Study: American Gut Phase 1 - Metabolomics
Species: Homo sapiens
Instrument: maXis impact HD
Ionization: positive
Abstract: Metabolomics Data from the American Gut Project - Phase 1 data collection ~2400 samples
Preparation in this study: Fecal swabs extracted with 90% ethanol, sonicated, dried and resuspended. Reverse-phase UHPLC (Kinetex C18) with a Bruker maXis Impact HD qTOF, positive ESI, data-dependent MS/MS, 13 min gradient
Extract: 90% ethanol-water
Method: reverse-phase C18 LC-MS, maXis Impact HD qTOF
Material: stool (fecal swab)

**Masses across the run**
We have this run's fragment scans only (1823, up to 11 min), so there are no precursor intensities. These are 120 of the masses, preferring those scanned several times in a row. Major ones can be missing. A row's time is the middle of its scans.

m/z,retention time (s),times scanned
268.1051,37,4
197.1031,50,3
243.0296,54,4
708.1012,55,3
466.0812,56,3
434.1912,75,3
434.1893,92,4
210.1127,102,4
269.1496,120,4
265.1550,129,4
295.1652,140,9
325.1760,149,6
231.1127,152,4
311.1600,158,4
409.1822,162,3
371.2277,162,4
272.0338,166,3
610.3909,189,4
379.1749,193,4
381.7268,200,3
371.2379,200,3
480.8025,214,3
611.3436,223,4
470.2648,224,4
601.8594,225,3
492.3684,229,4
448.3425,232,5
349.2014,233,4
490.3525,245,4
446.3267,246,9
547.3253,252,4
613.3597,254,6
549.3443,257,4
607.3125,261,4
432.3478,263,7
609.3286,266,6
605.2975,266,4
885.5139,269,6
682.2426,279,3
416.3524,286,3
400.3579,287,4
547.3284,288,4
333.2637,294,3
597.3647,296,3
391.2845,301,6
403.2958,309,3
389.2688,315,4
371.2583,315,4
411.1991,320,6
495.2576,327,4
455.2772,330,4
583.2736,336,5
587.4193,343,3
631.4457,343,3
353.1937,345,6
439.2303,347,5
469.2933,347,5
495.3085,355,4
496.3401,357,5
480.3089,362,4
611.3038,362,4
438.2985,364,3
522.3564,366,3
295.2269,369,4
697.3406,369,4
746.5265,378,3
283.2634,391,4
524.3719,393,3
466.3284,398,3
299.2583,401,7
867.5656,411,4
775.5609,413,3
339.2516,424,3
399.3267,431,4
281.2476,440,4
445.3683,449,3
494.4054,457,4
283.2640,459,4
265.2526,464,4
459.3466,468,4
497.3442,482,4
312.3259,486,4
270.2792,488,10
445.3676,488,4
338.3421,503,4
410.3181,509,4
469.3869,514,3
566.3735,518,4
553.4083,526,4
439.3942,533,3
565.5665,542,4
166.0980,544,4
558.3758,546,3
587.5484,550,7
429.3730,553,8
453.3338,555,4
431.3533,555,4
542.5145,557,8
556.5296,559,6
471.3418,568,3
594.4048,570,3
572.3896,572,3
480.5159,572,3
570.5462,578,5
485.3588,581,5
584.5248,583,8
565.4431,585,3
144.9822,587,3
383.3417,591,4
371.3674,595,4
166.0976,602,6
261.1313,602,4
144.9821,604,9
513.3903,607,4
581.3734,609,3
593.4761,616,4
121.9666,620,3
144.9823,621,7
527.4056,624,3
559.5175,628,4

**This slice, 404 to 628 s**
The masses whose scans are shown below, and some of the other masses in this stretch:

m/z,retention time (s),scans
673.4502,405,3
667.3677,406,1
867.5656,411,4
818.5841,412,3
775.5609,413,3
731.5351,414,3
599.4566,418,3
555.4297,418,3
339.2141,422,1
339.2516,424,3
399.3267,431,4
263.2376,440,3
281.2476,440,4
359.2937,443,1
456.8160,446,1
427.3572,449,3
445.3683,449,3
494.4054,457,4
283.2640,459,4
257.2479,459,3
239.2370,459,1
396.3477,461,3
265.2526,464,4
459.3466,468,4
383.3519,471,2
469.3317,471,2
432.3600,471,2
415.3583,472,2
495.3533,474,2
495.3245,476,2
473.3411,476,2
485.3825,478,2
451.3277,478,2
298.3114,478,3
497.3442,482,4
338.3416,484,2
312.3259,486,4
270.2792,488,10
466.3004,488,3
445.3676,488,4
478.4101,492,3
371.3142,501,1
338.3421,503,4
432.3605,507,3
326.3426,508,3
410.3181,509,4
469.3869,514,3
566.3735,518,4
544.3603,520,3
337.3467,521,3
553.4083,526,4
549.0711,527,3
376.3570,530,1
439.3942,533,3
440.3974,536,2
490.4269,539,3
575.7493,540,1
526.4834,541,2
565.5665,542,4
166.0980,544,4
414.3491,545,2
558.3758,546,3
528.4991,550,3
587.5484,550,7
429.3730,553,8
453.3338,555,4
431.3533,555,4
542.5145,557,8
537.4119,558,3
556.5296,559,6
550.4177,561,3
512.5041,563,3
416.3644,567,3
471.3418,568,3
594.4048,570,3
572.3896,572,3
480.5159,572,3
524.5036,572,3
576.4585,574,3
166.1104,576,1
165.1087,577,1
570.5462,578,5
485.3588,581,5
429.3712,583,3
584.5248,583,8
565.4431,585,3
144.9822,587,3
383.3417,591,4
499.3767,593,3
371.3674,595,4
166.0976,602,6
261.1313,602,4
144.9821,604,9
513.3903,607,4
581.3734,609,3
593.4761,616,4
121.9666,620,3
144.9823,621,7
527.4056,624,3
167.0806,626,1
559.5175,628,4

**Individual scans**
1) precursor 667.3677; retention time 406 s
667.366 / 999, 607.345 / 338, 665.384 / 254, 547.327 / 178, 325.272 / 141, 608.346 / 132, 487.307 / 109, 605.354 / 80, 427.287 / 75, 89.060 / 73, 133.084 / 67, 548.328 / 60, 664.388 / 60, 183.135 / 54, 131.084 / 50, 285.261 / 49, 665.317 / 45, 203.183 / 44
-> Precursor loses C2H4O2 to 607.345. Formula: undetermined. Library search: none.

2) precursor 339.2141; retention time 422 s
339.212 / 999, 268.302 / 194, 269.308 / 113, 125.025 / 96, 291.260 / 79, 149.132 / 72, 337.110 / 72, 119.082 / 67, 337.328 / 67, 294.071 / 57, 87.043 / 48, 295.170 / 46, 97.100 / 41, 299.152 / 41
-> Small ions: 149.132 C11H17+, 119.082 C4H11N2O2+. Formula: undetermined. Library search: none.

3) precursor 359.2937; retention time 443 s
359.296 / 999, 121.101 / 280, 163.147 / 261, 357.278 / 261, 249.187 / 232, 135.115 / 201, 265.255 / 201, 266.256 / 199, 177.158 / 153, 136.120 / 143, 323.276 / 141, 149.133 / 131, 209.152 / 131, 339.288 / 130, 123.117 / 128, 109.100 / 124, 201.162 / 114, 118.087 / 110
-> The ion is C24H39O2+.

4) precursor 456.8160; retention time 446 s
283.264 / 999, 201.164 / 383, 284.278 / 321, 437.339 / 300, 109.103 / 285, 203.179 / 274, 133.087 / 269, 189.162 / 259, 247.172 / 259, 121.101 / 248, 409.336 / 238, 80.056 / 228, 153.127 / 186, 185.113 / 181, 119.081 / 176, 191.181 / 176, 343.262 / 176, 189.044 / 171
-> Small ions: 153.127 C10H17O+, 121.101 C9H13+. Formula: undetermined. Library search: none.

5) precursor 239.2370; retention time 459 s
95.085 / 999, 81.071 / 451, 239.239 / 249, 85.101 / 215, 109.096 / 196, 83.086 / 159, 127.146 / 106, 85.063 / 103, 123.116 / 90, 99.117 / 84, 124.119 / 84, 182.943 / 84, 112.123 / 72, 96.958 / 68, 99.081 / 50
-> C16H31O+; most likely C16H32O2 as [M+H-H2O]+. No structure assigned. Class: Fatty Acyls. A better scan would help confirm this.
Fragment ions:
  83.086 C6H11+
  85.101 C6H13+
  95.085 C7H11+
  99.081 C6H11O+
  99.117 C7H15+
  239.239 C16H31O+ (precursor)

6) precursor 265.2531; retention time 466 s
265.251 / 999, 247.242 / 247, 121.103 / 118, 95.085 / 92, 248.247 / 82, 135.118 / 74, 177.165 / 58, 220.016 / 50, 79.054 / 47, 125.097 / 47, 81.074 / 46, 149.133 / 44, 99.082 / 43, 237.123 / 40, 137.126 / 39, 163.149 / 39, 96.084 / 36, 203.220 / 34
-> The ion is C18H33O+.

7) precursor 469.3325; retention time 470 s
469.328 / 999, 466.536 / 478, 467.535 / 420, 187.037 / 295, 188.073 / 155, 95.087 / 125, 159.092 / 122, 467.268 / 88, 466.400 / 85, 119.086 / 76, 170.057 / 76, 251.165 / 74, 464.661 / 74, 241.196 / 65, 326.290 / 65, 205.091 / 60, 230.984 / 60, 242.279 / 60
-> Small ions: 159.092 C10H11N2+, 119.086 C9H11+. Formula: undetermined. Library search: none.

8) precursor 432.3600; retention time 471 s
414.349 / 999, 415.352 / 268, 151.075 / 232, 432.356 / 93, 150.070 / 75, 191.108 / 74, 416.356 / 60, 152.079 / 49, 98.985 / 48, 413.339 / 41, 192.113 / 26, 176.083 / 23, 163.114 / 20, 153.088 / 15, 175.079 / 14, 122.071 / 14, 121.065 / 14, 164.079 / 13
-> Ion formula probably C26H46N3O2+. A better scan would help confirm this.
Fragment ions:
  151.075 C9H11O2+
  191.108 C12H15O2+
  414.349 C26H44N3O+ (H2O lost)
  432.356 C26H46N3O2+ (precursor)

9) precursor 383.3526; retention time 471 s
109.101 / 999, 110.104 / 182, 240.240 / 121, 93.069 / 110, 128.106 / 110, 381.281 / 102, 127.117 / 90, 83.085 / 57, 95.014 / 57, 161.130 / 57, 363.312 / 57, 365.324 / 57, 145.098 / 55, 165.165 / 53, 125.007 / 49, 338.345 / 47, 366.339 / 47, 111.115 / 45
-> Ion formula probably C24H47O3+.
Fragment ions:
  83.085 C6H11+
  93.069 C7H9+
  109.101 C8H13+

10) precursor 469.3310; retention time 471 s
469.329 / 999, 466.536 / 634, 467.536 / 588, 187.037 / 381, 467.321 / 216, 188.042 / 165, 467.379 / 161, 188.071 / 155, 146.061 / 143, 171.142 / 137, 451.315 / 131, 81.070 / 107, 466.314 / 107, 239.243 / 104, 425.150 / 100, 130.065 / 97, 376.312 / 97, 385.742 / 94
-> Ion formula probably C30H45O4+. Much of the strong signal is not assigned to this ion.

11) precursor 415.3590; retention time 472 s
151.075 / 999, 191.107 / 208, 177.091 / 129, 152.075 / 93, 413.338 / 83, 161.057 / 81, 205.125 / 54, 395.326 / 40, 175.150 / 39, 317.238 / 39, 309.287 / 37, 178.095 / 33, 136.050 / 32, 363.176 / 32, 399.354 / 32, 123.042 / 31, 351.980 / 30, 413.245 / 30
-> The ion is C28H47O2+. A better scan would help confirm this.
Structure candidates for C28H46O2 [M+H]+, most likely first:
  CC(=CCCC1(C)CCc2cc(O)c(C)c(C)c2O1)CCCC(C)CCCC(C)C 0.08
  dehydro-gamma-tocopherol, Cc1c(O)cc2c(c1C)OC(C)(CCCC(C)CCCC(C)CCCC(C)C)C=C2 0.07
  CC(=CCCC(C)CCCC1(C)CCc2cc(O)c(C)c(C)c2O1)CCCC(C)C 0.07
  CC(C)=CCCC(C)CCCC(C)CCCC1(C)CCc2cc(O)c(C)c(C)c2O1 0.07
  CC(=CCCC(C)CCCC1(C)CCc2c(C)c(O)cc(C)c2O1)CCCC(C)C 0.05
  something else 0.66
Fragment ions:
  151.075 C9H11O2+
  177.091 C11H13O2+
  191.107 C12H15O2+

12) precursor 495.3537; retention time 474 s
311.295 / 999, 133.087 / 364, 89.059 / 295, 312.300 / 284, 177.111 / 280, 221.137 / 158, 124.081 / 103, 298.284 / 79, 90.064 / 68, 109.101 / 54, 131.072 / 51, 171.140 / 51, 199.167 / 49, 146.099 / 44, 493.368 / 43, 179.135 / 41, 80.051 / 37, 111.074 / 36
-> Ion formula probably C24H52N2O6P+. A better scan would help confirm this.
Fragment ions:
  109.101 C8H13+
  311.295 C20H39O2+

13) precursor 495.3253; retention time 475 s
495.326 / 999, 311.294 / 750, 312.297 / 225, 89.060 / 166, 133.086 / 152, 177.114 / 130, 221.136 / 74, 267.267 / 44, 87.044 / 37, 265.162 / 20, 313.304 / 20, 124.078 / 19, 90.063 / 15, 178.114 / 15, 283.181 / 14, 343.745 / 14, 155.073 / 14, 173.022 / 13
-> Small ions: 133.086 C6H13O3+, 89.060 C4H9O2+. Formula: undetermined. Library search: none.

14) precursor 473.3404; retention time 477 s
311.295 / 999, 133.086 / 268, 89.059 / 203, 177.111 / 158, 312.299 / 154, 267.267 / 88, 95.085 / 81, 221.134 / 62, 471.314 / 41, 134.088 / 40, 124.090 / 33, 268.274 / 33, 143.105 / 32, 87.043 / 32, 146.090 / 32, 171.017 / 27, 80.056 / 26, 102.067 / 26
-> Likely Phylloquinone, CC(=CCC1=C(C)C(=O)c2ccccc2C1=O)CCCC(C)CCCC(C)CCCC(C)C or a close isomer (C31H46O2, [M+Na]+). A better scan would help confirm this.
Structure candidates for C31H46O2 [M+Na]+, most likely first:
  Phylloquinone, CC(=CCC1=C(C)C(=O)c2ccccc2C1=O)CCCC(C)CCCC(C)CCCC(C)C 0.41
  something else 0.59
Fragment ions:
  95.085 C7H11+
  311.295 C20H39O2+

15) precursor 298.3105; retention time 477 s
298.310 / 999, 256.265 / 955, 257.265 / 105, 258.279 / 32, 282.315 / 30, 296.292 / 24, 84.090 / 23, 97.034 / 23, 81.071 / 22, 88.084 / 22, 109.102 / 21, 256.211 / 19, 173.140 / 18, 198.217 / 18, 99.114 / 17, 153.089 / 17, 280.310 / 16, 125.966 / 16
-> C19H40NO+; most likely C19H39NO as [M+H]+. No structure assigned. Class: Fatty Acyls. A better scan would help confirm this.
Fragment ions:
  256.265 C16H34NO+ (C3H6 lost)
  298.310 C19H40NO+ (precursor)

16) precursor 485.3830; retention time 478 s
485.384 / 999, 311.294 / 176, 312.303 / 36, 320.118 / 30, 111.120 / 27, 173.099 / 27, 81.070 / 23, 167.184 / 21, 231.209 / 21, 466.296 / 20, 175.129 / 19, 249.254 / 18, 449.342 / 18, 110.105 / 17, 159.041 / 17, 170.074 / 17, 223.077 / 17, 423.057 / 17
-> Ion formula probably C28H53O6+.
Structure candidates for C28H52O6 [M+H]+, most likely first:
  CC(C)CCCCCCCOC(=O)OC1CCC(OC(=O)OCCCCCCCC(C)C)CC1 0.04
  CC(C)CCCCCCCCCOC(=O)OC1CCCCC1OC(=O)OCCCCCC(C)C 0.04
  CC(C)CCCCCCCCOC(=O)OC1CCCCC1OC(=O)OCCCCCCC(C)C 0.04
  CC(C)CCCCCCCOC(=O)OC1CCCCC1OC(=O)OCCCCCCCC(C)C 0.04
  CC(C)CCCCCCCCOC(=O)OC1CCC(OC(=O)OCCCCCCC(C)C)CC1 0.03
  something else 0.81
Fragment ions:
  81.070 C6H9+
  311.294 C20H39O2+
  485.384 C28H53O6+ (precursor)

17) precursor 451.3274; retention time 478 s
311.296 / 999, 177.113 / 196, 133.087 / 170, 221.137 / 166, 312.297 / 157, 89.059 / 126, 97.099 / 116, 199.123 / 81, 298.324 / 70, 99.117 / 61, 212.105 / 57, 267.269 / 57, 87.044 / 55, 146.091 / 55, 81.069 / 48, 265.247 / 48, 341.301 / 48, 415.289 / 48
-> Small ions: 99.117 C7H15+, 87.044 C4H7O2+. Formula: undetermined. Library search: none.

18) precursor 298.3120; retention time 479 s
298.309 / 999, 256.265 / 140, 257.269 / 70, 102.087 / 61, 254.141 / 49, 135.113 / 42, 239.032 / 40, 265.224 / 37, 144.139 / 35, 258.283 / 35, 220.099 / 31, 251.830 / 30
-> Precursor loses C3H6 to 256.265. Small ions: 144.139 C8H18NO+. Formula: undetermined. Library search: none.

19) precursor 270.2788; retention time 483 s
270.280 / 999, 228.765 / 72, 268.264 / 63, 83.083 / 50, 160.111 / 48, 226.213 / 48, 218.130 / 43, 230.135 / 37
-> The ion is C17H36NO+. A better scan would help confirm this.

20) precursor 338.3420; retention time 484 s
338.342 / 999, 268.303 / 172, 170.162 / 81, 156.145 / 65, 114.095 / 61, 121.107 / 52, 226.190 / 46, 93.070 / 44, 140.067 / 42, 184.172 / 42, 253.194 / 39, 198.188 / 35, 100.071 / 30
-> Ion formula probably C22H44NO+. A better scan would help confirm this.

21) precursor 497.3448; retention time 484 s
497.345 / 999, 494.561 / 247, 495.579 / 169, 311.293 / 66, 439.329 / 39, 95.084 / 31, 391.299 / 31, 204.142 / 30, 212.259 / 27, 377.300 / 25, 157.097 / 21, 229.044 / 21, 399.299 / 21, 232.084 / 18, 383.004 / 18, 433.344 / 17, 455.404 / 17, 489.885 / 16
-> Ion formula probably C26H50NaO7+. This ion alone may not settle the call.

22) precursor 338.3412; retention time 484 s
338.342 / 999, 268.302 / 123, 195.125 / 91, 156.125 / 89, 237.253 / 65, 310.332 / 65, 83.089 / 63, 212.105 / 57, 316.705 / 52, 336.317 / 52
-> Ion formula probably C22H44NO+. A better scan would help confirm this.

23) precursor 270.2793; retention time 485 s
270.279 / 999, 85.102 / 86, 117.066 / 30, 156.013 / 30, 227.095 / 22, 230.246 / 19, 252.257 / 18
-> Ion formula probably C17H36NO+.

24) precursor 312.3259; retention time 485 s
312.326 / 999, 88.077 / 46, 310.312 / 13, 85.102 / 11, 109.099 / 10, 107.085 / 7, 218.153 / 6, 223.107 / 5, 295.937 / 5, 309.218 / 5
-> C20H42NO+; most likely C20H41NO as [M+H]+. No structure assigned.
Structure candidates for C20H41NO [M+H]+, most likely first:
  4-hexadecylmorpholine, CCCCCCCCCCCCCCCCN1CCOCC1 0.14
  something else 0.86
Fragment ions:
  85.102 C6H13+
  88.077 C4H10NO+
  107.085 C8H11+
  312.326 C20H42NO+ (precursor)

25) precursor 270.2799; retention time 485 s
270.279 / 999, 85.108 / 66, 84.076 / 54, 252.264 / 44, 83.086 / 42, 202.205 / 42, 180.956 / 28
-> The ion is C17H36NO+. A better scan would help confirm this.

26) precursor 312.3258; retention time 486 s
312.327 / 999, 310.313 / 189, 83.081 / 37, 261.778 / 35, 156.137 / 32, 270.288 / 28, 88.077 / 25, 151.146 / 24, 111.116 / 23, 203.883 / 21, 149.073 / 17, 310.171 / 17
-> The ion is C20H42NO+. A better scan would help confirm this.

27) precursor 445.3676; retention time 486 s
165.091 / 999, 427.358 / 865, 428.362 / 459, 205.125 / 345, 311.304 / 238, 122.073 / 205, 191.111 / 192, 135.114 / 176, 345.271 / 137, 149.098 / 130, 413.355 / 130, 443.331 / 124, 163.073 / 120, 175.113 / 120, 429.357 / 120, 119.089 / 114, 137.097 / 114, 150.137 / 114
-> The ion is C29H49O3+.

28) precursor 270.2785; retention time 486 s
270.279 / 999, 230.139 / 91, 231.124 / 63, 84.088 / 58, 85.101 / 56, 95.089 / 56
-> Ion formula probably C17H36NO+. A better scan would help confirm this.

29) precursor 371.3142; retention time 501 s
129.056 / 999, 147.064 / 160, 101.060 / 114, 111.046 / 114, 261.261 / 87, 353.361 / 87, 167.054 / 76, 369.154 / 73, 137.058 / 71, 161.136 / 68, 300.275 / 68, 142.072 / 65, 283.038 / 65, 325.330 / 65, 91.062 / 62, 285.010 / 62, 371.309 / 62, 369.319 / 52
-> The ion is C22H43O4+. A better scan would help confirm this.
Fragment ions:
  101.060 C5H9O2+
  129.056 C6H9O3+
  147.064 C6H11O4+

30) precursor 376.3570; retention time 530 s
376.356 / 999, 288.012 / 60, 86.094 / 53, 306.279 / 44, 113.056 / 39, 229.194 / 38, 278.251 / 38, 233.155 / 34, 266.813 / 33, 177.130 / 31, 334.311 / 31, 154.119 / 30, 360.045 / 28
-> Ion formula probably C25H46NO+. A better scan would help confirm this.

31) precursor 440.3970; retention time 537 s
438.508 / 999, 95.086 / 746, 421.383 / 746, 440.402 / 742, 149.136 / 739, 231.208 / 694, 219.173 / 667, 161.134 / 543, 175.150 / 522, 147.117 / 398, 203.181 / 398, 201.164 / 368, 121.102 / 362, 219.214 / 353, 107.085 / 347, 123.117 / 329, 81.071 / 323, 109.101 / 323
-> The ion is C31H51O+. The selected precursor is its M+1 isotope peak.

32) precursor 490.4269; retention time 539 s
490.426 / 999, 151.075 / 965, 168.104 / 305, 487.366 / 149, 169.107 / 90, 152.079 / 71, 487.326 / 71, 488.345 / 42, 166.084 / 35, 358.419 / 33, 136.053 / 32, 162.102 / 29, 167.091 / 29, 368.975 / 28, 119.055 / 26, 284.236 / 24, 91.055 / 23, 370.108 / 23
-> Ion formula probably C31H56NO3+. A better scan would help confirm this.
Fragment ions:
  151.075 C9H11O2+
  490.426 C31H56NO3+ (precursor)

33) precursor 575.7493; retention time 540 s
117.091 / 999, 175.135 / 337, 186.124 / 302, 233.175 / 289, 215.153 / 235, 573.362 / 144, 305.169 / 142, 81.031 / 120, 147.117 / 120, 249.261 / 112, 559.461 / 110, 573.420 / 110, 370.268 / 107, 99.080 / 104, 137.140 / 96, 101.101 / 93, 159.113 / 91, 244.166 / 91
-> Small ions: 159.113 C7H15N2O2+, 147.117 C11H15+, 117.091 C6H13O2+. Formula: undetermined. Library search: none.

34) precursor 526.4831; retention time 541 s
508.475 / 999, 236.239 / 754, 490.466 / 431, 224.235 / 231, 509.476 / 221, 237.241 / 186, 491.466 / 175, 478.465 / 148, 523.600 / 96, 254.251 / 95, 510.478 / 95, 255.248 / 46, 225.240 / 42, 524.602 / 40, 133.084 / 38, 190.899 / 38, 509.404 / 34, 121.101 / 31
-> The ion is C32H64NO4+. A better scan would help confirm this.

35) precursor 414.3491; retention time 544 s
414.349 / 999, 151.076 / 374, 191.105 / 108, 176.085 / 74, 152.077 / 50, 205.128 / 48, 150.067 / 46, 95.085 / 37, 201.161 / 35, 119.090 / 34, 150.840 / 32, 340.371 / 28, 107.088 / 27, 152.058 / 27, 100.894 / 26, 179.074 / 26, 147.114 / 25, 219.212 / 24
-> Small ions: 95.085 C7H11+. Formula: undetermined. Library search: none.

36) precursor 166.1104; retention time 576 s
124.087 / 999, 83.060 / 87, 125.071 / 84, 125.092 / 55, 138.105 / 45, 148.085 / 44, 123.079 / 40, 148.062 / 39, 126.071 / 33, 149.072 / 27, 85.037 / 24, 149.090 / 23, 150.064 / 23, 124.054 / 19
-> Small ions: 125.071 C6H9N2O+, 124.087 C6H10N3+, 83.060 C4H7N2+. Formula: undetermined. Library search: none.

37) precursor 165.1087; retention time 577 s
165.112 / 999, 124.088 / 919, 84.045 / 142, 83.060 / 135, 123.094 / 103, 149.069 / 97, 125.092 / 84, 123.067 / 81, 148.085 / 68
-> Formula: undetermined. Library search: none.

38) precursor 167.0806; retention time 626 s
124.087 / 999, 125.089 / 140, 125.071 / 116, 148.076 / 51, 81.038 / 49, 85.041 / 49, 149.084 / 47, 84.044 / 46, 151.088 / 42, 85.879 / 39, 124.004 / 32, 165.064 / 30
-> Precursor loses C2H2O to 125.071. Small ions: 125.071 C6H9N2O+. Formula: undetermined. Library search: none.

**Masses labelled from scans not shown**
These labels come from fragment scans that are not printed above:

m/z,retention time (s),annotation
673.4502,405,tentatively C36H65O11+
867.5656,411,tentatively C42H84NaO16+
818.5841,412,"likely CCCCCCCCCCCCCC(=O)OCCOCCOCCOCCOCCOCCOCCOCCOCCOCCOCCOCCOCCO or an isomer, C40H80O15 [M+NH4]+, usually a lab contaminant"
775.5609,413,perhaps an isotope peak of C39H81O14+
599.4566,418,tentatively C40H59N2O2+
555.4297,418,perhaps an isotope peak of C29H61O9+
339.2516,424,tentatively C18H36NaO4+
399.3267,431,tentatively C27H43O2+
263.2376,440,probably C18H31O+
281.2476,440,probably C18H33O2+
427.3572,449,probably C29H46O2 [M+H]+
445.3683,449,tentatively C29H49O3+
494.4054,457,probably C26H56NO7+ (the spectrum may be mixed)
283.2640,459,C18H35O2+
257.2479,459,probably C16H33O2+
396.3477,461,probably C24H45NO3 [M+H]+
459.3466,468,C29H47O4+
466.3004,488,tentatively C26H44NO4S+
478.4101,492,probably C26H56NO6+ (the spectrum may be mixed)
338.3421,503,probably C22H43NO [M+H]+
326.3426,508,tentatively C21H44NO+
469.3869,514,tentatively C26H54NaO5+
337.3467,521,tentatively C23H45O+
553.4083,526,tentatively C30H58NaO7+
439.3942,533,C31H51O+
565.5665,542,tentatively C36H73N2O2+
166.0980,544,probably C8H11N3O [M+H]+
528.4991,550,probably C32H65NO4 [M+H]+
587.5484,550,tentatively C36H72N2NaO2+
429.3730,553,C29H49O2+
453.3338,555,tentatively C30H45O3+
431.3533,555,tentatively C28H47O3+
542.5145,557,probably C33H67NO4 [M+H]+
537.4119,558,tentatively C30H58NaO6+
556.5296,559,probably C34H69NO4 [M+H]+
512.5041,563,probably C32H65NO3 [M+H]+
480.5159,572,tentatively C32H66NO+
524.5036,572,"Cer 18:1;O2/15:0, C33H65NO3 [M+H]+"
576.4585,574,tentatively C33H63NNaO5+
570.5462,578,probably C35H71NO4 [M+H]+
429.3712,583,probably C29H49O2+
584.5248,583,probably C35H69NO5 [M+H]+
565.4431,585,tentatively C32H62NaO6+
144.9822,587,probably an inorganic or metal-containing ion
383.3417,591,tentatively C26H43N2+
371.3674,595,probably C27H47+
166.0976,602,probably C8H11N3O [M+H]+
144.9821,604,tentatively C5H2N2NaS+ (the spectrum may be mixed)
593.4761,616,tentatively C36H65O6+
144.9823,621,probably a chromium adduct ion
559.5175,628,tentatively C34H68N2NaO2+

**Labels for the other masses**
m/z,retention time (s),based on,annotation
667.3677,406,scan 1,not assigned
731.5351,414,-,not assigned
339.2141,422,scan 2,not assigned
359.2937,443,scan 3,probably C24H39O2+
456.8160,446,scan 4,not assigned
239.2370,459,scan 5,probably C16H32O2 [M+H-H2O]+
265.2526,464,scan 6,probably C18H33O+
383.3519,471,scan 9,tentatively C24H47O3+
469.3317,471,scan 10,tentatively C30H45O4+ (the spectrum may be mixed)
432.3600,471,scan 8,tentatively C26H46N3O2+
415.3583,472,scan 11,probably C28H47O2+
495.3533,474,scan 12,tentatively C24H52N2O6P+
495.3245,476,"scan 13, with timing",probably [M+2Na-H]+ of the molecule that gives 473.3411 (likely Phylloquinone or an isomer)
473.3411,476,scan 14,"likely Phylloquinone or an isomer, C31H46O2 [M+Na]+"
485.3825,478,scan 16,tentatively C28H53O6+
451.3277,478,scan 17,not assigned
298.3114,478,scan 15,probably C19H39NO [M+H]+
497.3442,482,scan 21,tentatively C26H50NaO7+
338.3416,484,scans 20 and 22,tentatively C22H44NO+
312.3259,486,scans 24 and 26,probably C20H41NO [M+H]+
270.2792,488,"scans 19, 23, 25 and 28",probably C17H36NO+
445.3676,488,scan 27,probably C29H49O3+
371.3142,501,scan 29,probably C22H43O4+
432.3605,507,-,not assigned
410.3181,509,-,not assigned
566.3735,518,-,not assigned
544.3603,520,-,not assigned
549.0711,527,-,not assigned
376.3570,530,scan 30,tentatively C25H46NO+
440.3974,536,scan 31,perhaps an isotope peak of C31H51O+
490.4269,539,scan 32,tentatively C31H56NO3+
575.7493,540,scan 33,not assigned
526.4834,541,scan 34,probably C32H64NO4+
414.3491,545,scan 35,not assigned
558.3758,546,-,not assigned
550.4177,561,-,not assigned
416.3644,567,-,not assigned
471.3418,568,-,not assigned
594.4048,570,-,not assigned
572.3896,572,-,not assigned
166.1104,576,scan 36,not assigned
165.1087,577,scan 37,not assigned
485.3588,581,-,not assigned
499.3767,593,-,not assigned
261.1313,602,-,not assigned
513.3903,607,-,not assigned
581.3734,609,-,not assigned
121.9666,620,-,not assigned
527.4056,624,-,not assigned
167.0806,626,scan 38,not assigned

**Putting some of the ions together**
- At 476 s, 2 masses probably come from one molecule, likely Phylloquinone or an isomer (C31H46O2): 473.3411 [M+Na]+ and 495.3245 [M+2Na-H]+.